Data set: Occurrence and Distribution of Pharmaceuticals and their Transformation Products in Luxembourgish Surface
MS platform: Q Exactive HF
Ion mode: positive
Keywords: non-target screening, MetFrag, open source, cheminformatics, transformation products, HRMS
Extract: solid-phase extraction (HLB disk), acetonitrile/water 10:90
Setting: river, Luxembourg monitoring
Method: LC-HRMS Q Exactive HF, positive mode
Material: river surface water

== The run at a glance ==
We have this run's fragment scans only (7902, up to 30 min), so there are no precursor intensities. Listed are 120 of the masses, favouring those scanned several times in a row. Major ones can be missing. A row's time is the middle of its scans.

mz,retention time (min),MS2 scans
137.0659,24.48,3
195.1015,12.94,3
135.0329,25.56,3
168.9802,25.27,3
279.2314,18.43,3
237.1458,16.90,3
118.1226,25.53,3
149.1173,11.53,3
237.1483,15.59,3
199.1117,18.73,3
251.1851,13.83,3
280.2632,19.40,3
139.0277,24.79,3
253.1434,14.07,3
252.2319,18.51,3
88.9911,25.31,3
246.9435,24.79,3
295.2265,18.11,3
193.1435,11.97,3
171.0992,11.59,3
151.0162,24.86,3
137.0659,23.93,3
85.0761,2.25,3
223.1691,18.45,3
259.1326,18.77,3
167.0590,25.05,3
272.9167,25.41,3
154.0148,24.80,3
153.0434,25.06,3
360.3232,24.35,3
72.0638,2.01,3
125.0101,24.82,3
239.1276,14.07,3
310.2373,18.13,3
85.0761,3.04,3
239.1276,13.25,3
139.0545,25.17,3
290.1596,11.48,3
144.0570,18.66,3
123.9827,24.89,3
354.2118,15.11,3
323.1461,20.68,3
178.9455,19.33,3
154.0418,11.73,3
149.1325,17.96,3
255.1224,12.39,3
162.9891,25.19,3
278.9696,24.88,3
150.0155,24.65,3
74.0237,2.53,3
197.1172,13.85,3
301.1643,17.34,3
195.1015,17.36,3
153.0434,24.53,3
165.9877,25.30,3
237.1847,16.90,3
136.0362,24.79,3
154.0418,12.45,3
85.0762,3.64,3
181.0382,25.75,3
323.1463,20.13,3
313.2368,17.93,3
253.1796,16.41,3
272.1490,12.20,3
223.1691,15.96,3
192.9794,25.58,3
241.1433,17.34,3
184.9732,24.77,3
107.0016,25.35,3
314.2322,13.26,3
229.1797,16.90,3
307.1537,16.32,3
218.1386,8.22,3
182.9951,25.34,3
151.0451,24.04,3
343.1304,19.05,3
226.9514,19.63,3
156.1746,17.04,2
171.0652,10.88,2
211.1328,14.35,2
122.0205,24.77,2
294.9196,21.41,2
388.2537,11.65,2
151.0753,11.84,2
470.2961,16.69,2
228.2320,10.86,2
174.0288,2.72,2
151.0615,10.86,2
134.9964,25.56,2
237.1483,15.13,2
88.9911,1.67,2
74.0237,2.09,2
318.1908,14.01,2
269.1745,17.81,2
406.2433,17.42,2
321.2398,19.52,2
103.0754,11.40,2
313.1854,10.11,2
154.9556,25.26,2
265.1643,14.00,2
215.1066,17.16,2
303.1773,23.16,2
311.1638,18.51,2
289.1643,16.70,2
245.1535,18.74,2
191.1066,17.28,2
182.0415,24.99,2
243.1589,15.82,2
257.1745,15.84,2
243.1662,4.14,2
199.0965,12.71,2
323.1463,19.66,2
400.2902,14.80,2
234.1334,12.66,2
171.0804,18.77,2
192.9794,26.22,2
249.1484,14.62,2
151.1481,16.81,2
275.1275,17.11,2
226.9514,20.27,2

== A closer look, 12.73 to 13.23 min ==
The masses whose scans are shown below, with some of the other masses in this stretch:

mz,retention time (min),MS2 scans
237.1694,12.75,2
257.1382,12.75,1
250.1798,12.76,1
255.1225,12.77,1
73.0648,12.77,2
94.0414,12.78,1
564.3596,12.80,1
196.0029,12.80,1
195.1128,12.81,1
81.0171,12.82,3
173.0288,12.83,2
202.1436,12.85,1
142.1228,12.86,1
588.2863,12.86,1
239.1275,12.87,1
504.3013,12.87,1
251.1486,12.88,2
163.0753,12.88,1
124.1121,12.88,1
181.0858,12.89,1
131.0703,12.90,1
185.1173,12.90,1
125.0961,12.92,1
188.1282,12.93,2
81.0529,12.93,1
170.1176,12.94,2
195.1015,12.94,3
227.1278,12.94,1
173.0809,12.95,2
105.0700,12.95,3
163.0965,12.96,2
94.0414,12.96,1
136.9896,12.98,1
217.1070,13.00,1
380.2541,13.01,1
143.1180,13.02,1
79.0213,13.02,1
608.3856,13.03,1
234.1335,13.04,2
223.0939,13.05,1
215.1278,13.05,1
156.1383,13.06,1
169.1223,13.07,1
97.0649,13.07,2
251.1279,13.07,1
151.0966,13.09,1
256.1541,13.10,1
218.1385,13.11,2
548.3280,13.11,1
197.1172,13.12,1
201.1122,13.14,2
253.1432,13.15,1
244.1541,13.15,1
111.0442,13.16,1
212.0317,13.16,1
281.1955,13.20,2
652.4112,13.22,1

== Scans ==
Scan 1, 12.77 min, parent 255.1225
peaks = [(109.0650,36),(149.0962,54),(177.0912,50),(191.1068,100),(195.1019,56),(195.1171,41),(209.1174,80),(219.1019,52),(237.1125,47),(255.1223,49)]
Likely formula C13H18O5 ([M+H]+, ion C13H19O5+).
Peak assignments: 109.0650: C7H9O+; 149.0962: C10H13O+; 177.0912: C11H13O2+ (C2H6O3 lost); 191.1068: C12H15O2+ (CH2O2 + H2O lost); 195.1019: C11H15O3+ (C2H4O2 lost); 209.1174: C12H17O3+ (CH2O2 lost); 219.1019: C13H15O3+ (2 H2O lost); 237.1125: C13H17O4+ (H2O lost); 255.1223: C13H19O5+ (precursor)
Chance of each structure for C13H18O5 [M+H]+: CC(=O)C(CC(=O)O)C1=C(O)CC(C)(C)CC1=O: 0.19; CC12CCC3CCCC4CC(=O)OC(O1)C34OO2: 0.13; CC1CCC2CC(=O)OC3OC4CCC1C23OO4: 0.04; not listed: 0.64

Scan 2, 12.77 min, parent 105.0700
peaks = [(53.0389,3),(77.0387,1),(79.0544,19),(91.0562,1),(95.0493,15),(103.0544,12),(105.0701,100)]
Composition C8H9+; not identified further.

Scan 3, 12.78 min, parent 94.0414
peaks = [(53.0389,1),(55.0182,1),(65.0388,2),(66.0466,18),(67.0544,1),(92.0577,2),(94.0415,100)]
Neutral losses: CO to 66.0466. Small ions: 65.0388 C5H5+, 53.0389 C4H5+. No confident formula. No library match.

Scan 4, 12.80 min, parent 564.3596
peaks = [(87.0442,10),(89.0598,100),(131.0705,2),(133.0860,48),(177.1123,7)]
Formula C24H50O13, ion [M+NH4]+. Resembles dodecaethylene glycol (OCCOCCOCCOCCOCCOCCOCCOCCOCCOCCOCCOCCO) but not peak for peak; possibly an isomer.
Peak assignments: 87.0442: C4H7O2+; 89.0598: C4H9O2+; 131.0705: C6H11O3+; 133.0860: C6H13O3+; 177.1123: C8H17O4+

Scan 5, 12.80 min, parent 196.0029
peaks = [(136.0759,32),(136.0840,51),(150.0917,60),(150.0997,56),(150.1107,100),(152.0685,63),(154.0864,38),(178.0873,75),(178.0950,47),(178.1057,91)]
Reads as iron adduct ion (FeC4H12O5+). This scan alone may not settle the call.

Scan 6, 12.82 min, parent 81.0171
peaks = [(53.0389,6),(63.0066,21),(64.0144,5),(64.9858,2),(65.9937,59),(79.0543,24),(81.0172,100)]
Neutral losses: H2O to 63.0066. No confident formula. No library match.

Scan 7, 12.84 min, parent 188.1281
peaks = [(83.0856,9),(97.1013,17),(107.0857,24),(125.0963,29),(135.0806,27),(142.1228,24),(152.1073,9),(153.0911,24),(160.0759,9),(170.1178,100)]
[M+H]+ of C9H17NO3; best candidate, uncertain: 9-amino-9-oxononanoic acid, NC(=O)CCCCCCCC(=O)O.
Peak assignments: 83.0856: C6H11+; 97.1013: C7H13+ (C2H5NO3 lost); 107.0857: C8H11+; 125.0963: C8H13O+ (CH5NO2 lost); 135.0806: C9H11O+ (2 H2O + NH3 lost); 142.1228: C8H16NO+ (CH2O2 lost); 152.1073: C9H14NO+ (2 H2O lost); 153.0911: C9H13O2+ (H2O + NH3 lost); 170.1178: C9H16NO2+ (H2O lost)
Chance of each structure for C9H17NO3 [M+H]+: 9-amino-9-oxononanoic acid, NC(=O)CCCCCCCC(=O)O: 0.51; 8-amino-7-oxononanoic acid, CC(N)C(=O)CCCCCC(=O)O: 0.07; 8-amino-2-methyl-8-oxooctanoic acid, CC(CCCCCC(N)=O)C(=O)O: 0.05; not listed: 0.37

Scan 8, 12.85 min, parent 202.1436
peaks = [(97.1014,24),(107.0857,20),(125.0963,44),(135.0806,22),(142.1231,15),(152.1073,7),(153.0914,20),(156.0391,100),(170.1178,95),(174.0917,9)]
Ion formula probably C10H20NO3+.
Peak assignments: 97.1014: C7H13+; 107.0857: C8H11+; 125.0963: C8H13O+ (C2H7NO2 lost); 135.0806: C9H11O+; 142.1231: C8H16NO+ (C2H4O2 lost); 152.1073: C9H14NO+; 153.0914: C9H13O2+; 170.1178: C9H16NO2+ (CH4O lost)

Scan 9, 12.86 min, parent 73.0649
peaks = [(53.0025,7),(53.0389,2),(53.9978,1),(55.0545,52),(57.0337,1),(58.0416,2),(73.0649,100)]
Likely formula C4H8O ([M+H]+, ion C4H9O+).
Peak assignments: 55.0545: C4H7+ (H2O lost); 73.0649: C4H9O+ (precursor)
Chance of each structure for C4H8O [M+H]+: 2-methylpropanal, CC(C)C=O: 0.14; Butanone, CCC(C)=O: 0.14; Butanal, CCCC=O: 0.13; Tetrahydrofuran, C1CCOC1: 0.05; not listed: 0.54

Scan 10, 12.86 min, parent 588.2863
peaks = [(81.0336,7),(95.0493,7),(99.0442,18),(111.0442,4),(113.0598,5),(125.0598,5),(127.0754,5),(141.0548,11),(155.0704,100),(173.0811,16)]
Ion formula probably C24H46NO15+.
Peak assignments: 81.0336: C5H5O+; 95.0493: C6H7O+; 99.0442: C5H7O2+; 111.0442: C6H7O2+; 113.0598: C6H9O2+; 125.0598: C7H9O2+; 127.0754: C7H11O2+; 141.0548: C7H9O3+; 155.0704: C8H11O3+; 173.0811: C8H13O4+

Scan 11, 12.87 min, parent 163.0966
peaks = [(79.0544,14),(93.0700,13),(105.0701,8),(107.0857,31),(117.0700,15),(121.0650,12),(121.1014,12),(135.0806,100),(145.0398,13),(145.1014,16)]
No confident formula. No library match.

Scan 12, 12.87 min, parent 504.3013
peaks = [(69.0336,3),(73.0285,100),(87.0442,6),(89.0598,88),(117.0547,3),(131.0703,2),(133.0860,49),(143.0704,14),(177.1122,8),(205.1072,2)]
Likely formula C21H42O12 ([M+NH4]+, ion C21H46NO12+).
Peak assignments: 73.0285: C3H5O2+; 87.0442: C4H7O2+; 89.0598: C4H9O2+; 133.0860: C6H13O3+; 143.0704: C7H11O3+; 177.1122: C8H17O4+

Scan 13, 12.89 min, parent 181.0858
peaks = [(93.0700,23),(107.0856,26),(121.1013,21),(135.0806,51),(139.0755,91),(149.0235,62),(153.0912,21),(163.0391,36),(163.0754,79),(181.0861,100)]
Composition C10H13O3+; not identified further.
Peak assignments: 93.0700: C7H9+ (C3H4O3 lost); 107.0856: C8H11+ (C2H2O3 lost); 135.0806: C9H11O+ (CH2O2 lost); 139.0755: C8H11O2+ (C2H2O lost); 153.0912: C9H13O2+ (CO lost); 163.0754: C10H11O2+ (H2O lost); 181.0861: C10H13O3+ (precursor)

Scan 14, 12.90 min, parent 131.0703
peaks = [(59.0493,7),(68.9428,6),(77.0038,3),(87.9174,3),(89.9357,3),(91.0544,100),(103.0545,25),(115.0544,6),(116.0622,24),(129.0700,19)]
Small ions: 59.0493 C3H7O+. No confident formula. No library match.

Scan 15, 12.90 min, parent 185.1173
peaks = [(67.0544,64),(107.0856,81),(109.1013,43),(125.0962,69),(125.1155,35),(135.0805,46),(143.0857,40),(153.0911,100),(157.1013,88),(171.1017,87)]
Likely formula C10H16O3 ([M+H]+, ion C10H17O3+).
Peak assignments: 67.0544: C5H7+; 107.0856: C8H11+ (C2H6O3 lost); 109.1013: C8H13+ (C2H4O3 lost); 125.0962: C8H13O+ (C2H4O2 lost); 135.0805: C9H11O+; 153.0911: C9H13O2+ (CH4O lost); 171.1017: C9H15O3+ (CH2 lost)

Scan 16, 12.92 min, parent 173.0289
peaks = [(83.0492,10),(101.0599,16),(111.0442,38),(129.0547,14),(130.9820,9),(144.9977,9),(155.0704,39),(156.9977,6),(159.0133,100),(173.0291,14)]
Small ions: 101.0599 C5H9O2+. No confident formula. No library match.

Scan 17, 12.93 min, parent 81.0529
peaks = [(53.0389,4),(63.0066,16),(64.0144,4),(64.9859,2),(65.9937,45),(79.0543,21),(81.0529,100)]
Ion formula probably C5H6N+. What was isolated is the M+1 isotope of that ion.

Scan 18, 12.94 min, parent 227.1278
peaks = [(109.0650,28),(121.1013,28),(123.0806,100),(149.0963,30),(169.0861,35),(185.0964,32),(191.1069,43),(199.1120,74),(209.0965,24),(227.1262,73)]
Neutral losses: 2 H2O to 191.1069. Small ions: 149.0963 C10H13O+, 123.0806 C8H11O+, 121.1013 C9H13+, 109.0650 C7H9O+. No confident formula. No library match.

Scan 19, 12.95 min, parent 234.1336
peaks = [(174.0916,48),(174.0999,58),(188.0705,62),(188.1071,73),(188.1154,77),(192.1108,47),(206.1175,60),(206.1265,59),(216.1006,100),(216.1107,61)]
Ion formula probably C10H20NO5+. This scan alone may not settle the call.

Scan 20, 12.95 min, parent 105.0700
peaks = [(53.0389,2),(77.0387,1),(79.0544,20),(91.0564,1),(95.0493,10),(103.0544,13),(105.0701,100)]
Composition C8H9+; not identified further.

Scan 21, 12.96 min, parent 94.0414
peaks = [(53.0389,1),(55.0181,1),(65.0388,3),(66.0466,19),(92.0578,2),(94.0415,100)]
Neutral losses: CO to 66.0466. Small ions: 65.0388 C5H5+. No confident formula. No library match.

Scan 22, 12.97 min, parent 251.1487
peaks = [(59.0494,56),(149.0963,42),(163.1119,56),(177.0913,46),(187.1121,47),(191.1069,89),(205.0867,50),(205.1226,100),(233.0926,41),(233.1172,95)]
Ion formula probably C11H23O6+. The call may need more than this one scan.

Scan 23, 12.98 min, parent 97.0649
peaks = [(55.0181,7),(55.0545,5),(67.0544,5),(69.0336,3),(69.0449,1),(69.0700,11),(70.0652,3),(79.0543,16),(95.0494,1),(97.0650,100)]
Neutral losses: H2O to 79.0543, CO to 69.0700, CH2O to 67.0544, C3H6 to 55.0181. Small ions: 95.0494 C6H7O+, 79.0543 C6H7+, 69.0700 C5H9+, 69.0449 C3H5N2+, 69.0336 C4H5O+, 67.0544 C5H7+, 55.0545 C4H7+, 55.0181 C3H3O+. No confident formula. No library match.

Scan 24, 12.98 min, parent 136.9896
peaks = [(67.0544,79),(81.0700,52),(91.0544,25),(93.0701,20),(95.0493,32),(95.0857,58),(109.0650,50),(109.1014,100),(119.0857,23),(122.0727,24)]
No confident formula. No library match.

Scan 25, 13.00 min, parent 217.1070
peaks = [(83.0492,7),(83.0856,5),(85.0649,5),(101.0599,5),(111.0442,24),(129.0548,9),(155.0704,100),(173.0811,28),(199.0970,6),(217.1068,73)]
[M+H]+ of C10H16O5; a weak lead is Lactone G (AA-DEG), O=C1CCCCC(=O)OCCOCCO1 or something close to it.
Peak assignments: 83.0492: C5H7O+; 83.0856: C6H11+; 85.0649: C5H9O+; 101.0599: C5H9O2+; 111.0442: C6H7O2+; 129.0548: C6H9O3+ (C4H8O2 lost); 155.0704: C8H11O3+ (C2H6O2 lost); 173.0811: C8H13O4+ (C2H4O lost); 199.0970: C10H15O4+ (H2O lost); 217.1068: C10H17O5+ (precursor)
Chance of each structure for C10H16O5 [M+H]+: Lactone G (AA-DEG), O=C1CCCCC(=O)OCCOCCO1: 0.46; not listed: 0.54

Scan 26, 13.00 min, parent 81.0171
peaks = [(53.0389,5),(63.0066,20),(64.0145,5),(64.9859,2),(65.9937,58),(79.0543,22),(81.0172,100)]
Neutral losses: H2O to 63.0066. No confident formula. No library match.

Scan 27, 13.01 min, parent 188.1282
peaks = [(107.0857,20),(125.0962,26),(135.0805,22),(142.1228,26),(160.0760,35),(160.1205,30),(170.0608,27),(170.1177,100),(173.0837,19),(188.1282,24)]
Likely formula C9H17NO3 ([M+H]+, ion C9H18NO3+).
Peak assignments: 107.0857: C8H11+; 125.0962: C8H13O+ (CH5NO2 lost); 135.0805: C9H11O+ (2 H2O + NH3 lost); 142.1228: C8H16NO+ (CH2O2 lost); 170.1177: C9H16NO2+ (H2O lost); 188.1282: C9H18NO3+ (precursor)
Chance of each structure for C9H17NO3 [M+H]+: 8-amino-7-oxononanoic acid, CC(N)C(=O)CCCCCC(=O)O: 0.07; 9-amino-9-oxononanoic acid, NC(=O)CCCCCCCC(=O)O: 0.06; not listed: 0.87

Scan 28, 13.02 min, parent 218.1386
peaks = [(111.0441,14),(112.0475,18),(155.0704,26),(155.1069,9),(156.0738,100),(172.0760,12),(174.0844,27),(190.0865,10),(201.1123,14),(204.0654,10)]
Ion formula probably C10H20NO4+. Another ion of the same compound would help confirm this.

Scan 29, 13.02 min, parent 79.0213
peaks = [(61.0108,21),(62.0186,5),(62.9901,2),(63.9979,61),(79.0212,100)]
Dimethyl sulfoxide, C[S+](C)[O-]; C2H6OS, [M+H]+. No standard was run.
Peak assignments: 61.0108: C2H5S+ (H2O lost); 79.0212: C2H7OS+ (precursor)
Chance of each structure for C2H6OS [M+H]+: Dimethyl sulfoxide, C[S+](C)[O-]: 0.90; not listed: 0.10

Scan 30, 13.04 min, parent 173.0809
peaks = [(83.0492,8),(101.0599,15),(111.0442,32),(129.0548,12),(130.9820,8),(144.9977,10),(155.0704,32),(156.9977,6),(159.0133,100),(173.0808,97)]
Composition C8H13O4+; not identified further. May be an in-source fragment.

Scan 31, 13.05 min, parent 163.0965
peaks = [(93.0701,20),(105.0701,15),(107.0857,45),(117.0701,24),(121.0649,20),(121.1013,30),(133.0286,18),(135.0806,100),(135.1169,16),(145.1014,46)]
No confident formula. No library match.

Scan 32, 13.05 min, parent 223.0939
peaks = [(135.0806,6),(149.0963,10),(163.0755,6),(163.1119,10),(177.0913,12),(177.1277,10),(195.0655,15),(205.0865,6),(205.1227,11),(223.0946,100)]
Ion formula probably C10H16NaO4+.
Peak assignments: 135.0806: C9H11O+; 149.0963: C10H13O+; 163.0755: C10H11O2+; 223.0946: C10H16NaO4+ (precursor)

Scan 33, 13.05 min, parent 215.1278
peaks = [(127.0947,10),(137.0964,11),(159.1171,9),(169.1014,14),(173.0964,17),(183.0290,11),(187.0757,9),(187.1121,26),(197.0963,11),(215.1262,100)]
Small ions: 137.0964 C9H13O+. No confident formula. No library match.

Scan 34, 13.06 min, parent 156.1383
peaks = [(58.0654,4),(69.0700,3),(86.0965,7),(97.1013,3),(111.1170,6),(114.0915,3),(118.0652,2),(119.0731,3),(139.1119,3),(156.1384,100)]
Probably FA 9:1 amide, C9H17NO, as [M+H]+.
Peak assignments: 58.0654: C3H8N+ (C6H10O lost); 69.0700: C5H9+ (C4H9NO lost); 86.0965: C5H12N+ (C4H6O lost); 97.1013: C7H13+ (C2H5NO lost); 111.1170: C8H15+ (CH3NO lost); 114.0915: C6H12NO+ (C3H6 lost); 139.1119: C9H15O+ (NH3 lost); 156.1384: C9H18NO+ (precursor)

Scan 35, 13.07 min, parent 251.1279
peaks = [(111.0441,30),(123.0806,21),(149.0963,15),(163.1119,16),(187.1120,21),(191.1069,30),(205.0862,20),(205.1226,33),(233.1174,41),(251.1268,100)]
Likely formula C14H18O4 ([M+H]+, ion C14H19O4+).
Peak assignments: 111.0441: C6H7O2+; 123.0806: C8H11O+; 149.0963: C10H13O+; 163.1119: C11H15O+ (C3H4O3 lost); 187.1120: C13H15O+ (CH2O2 + H2O lost); 191.1069: C12H15O2+ (C2H4O2 lost); 205.0862: C12H13O3+ (C2H6O lost); 205.1226: C13H17O2+ (CH2O2 lost); 233.1174: C14H17O3+ (H2O lost); 251.1268: C14H19O4+ (precursor)

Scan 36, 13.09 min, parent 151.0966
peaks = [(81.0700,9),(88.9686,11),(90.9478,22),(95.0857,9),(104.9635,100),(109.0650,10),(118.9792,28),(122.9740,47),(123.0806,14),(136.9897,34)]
Likely formula C6H14O4 ([M+H]+, ion C6H15O4+). Some main peaks are unassigned, so the spectrum may be mixed.

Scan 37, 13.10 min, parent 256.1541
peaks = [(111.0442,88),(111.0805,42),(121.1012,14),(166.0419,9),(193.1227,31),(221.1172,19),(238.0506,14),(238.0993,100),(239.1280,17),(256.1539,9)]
Ion formula probably C13H22NO4+.
Peak assignments: 111.0442: C6H7O2+; 111.0805: C7H11O+; 121.1012: C9H13+; 193.1227: C12H17O2+ (CH5NO2 lost); 221.1172: C13H17O3+ (H2O + NH3 lost); 239.1280: C13H19O4+ (NH3 lost); 256.1539: C13H22NO4+ (precursor)

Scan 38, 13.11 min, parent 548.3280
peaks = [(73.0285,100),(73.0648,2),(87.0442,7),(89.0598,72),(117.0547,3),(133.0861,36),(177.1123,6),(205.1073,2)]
Likely formula C23H46O13 ([M+NH4]+, ion C23H50NO13+).
Peak assignments: 73.0285: C3H5O2+; 87.0442: C4H7O2+; 89.0598: C4H9O2+; 133.0861: C6H13O3+; 177.1123: C8H17O4+
Chance of each structure for C23H46O13 [M+NH4]+: O=COCCOCCOCCOCCOCCOCCOCCOCCOCCOCCOCCO (in silico): 0.20; not listed: 0.80

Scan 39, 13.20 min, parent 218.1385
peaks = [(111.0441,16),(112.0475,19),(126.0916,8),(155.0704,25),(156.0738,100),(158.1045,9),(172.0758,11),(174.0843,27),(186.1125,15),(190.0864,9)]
Ion formula probably C10H20NO4+. Another ion of the same compound would help confirm this.

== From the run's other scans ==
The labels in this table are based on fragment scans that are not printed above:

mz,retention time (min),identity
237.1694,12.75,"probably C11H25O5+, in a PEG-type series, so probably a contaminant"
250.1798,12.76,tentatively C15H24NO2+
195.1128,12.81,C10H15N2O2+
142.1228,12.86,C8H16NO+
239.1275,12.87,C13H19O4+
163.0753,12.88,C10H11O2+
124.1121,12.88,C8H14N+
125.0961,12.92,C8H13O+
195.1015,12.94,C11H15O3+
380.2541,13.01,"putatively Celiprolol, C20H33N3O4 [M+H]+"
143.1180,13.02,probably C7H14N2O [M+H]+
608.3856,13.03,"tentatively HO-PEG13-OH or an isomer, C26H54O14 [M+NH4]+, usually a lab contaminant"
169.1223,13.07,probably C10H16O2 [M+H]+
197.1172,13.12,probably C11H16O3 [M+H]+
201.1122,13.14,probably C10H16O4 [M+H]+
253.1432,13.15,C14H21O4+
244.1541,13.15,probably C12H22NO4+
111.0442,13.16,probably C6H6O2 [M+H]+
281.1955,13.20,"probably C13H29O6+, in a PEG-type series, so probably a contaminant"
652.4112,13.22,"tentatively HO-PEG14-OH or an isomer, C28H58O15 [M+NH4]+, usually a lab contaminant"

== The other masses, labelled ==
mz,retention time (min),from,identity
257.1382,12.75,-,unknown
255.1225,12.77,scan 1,probably C13H18O5 [M+H]+
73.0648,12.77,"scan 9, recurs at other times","probably C4H8O [M+H]+ (perhaps background, or a peak's tail)"
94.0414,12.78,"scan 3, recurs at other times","unknown (perhaps background, or a peak's tail)"
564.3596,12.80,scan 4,"tentatively dodecaethylene glycol or an isomer, C24H50O13 [M+NH4]+, usually a lab contaminant"
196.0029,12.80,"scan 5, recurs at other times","probably an iron adduct ion (perhaps background, or a peak's tail)"
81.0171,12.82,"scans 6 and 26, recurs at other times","unknown (perhaps background, or a peak's tail)"
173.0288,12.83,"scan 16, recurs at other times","unknown (perhaps background, or a peak's tail)"
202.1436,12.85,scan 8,tentatively C10H20NO3+
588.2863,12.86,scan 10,tentatively C24H46NO15+
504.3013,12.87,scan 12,"probably C21H42O12 [M+NH4]+, in a PEG-type series, so probably a contaminant"
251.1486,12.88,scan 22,tentatively C11H23O6+
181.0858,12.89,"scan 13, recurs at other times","C10H13O3+ (perhaps background, or a peak's tail)"
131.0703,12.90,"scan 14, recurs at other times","unknown (perhaps background, or a peak's tail)"
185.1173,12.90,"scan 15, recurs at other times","probably C10H16O3 [M+H]+ (perhaps background, or a peak's tail)"
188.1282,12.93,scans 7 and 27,"tentatively 9-amino-9-oxononanoic acid, C9H17NO3 [M+H]+"
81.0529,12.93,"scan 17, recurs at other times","perhaps an isotope peak of C5H6N+ (perhaps background, or a peak's tail)"
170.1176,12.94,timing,probably [M+H-H2O]+ of the molecule that gives 188.1282 (tentatively 9-amino-9-oxononanoic acid)
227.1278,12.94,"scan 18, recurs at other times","unknown (perhaps background, or a peak's tail)"
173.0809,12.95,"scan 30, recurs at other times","probably C8H13O4+ (perhaps background, or a peak's tail)"
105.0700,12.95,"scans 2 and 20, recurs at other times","probably C8H9+ (perhaps background, or a peak's tail)"
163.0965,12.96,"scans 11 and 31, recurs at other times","unknown (perhaps background, or a peak's tail)"
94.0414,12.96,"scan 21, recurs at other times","unknown (perhaps background, or a peak's tail)"
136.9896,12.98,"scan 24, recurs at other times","unknown (perhaps background, or a peak's tail)"
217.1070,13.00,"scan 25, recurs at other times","tentatively Lactone G (AA-DEG) or an isomer, C10H16O5 [M+H]+, usually a lab contaminant (perhaps background, or a peak's tail)"
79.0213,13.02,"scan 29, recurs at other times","Dimethyl sulfoxide, C2H6OS [M+H]+, usually a lab contaminant (perhaps background, or a peak's tail)"
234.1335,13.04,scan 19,tentatively C10H20NO5+
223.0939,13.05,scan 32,tentatively C10H16NaO4+
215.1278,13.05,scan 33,unknown
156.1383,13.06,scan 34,"likely FA 9:1 amide, C9H17NO [M+H]+"
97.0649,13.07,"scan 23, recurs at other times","unknown (perhaps background, or a peak's tail)"
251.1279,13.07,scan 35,probably C14H18O4 [M+H]+
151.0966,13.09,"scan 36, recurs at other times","probably C6H14O4 [M+H]+ (the spectrum may be mixed) (perhaps background, or a peak's tail)"
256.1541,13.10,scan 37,tentatively C13H22NO4+
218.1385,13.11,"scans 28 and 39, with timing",probably [M+NH4]+ of the molecule that gives 201.1122 (C10H16O4)
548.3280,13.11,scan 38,"probably C23H46O13 [M+NH4]+, in a PEG-type series, so probably a contaminant"
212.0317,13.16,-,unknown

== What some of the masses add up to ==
- At 12.93 min, 2 masses probably come from one molecule, tentatively 9-amino-9-oxononanoic acid (C9H17NO3): 188.1282 [M+H]+ and 170.1176 [M+H-H2O]+.
- At 13.14 min, 2 masses probably come from one molecule, C10H16O4: 201.1122 [M+H]+ and 218.1385 [M+NH4]+.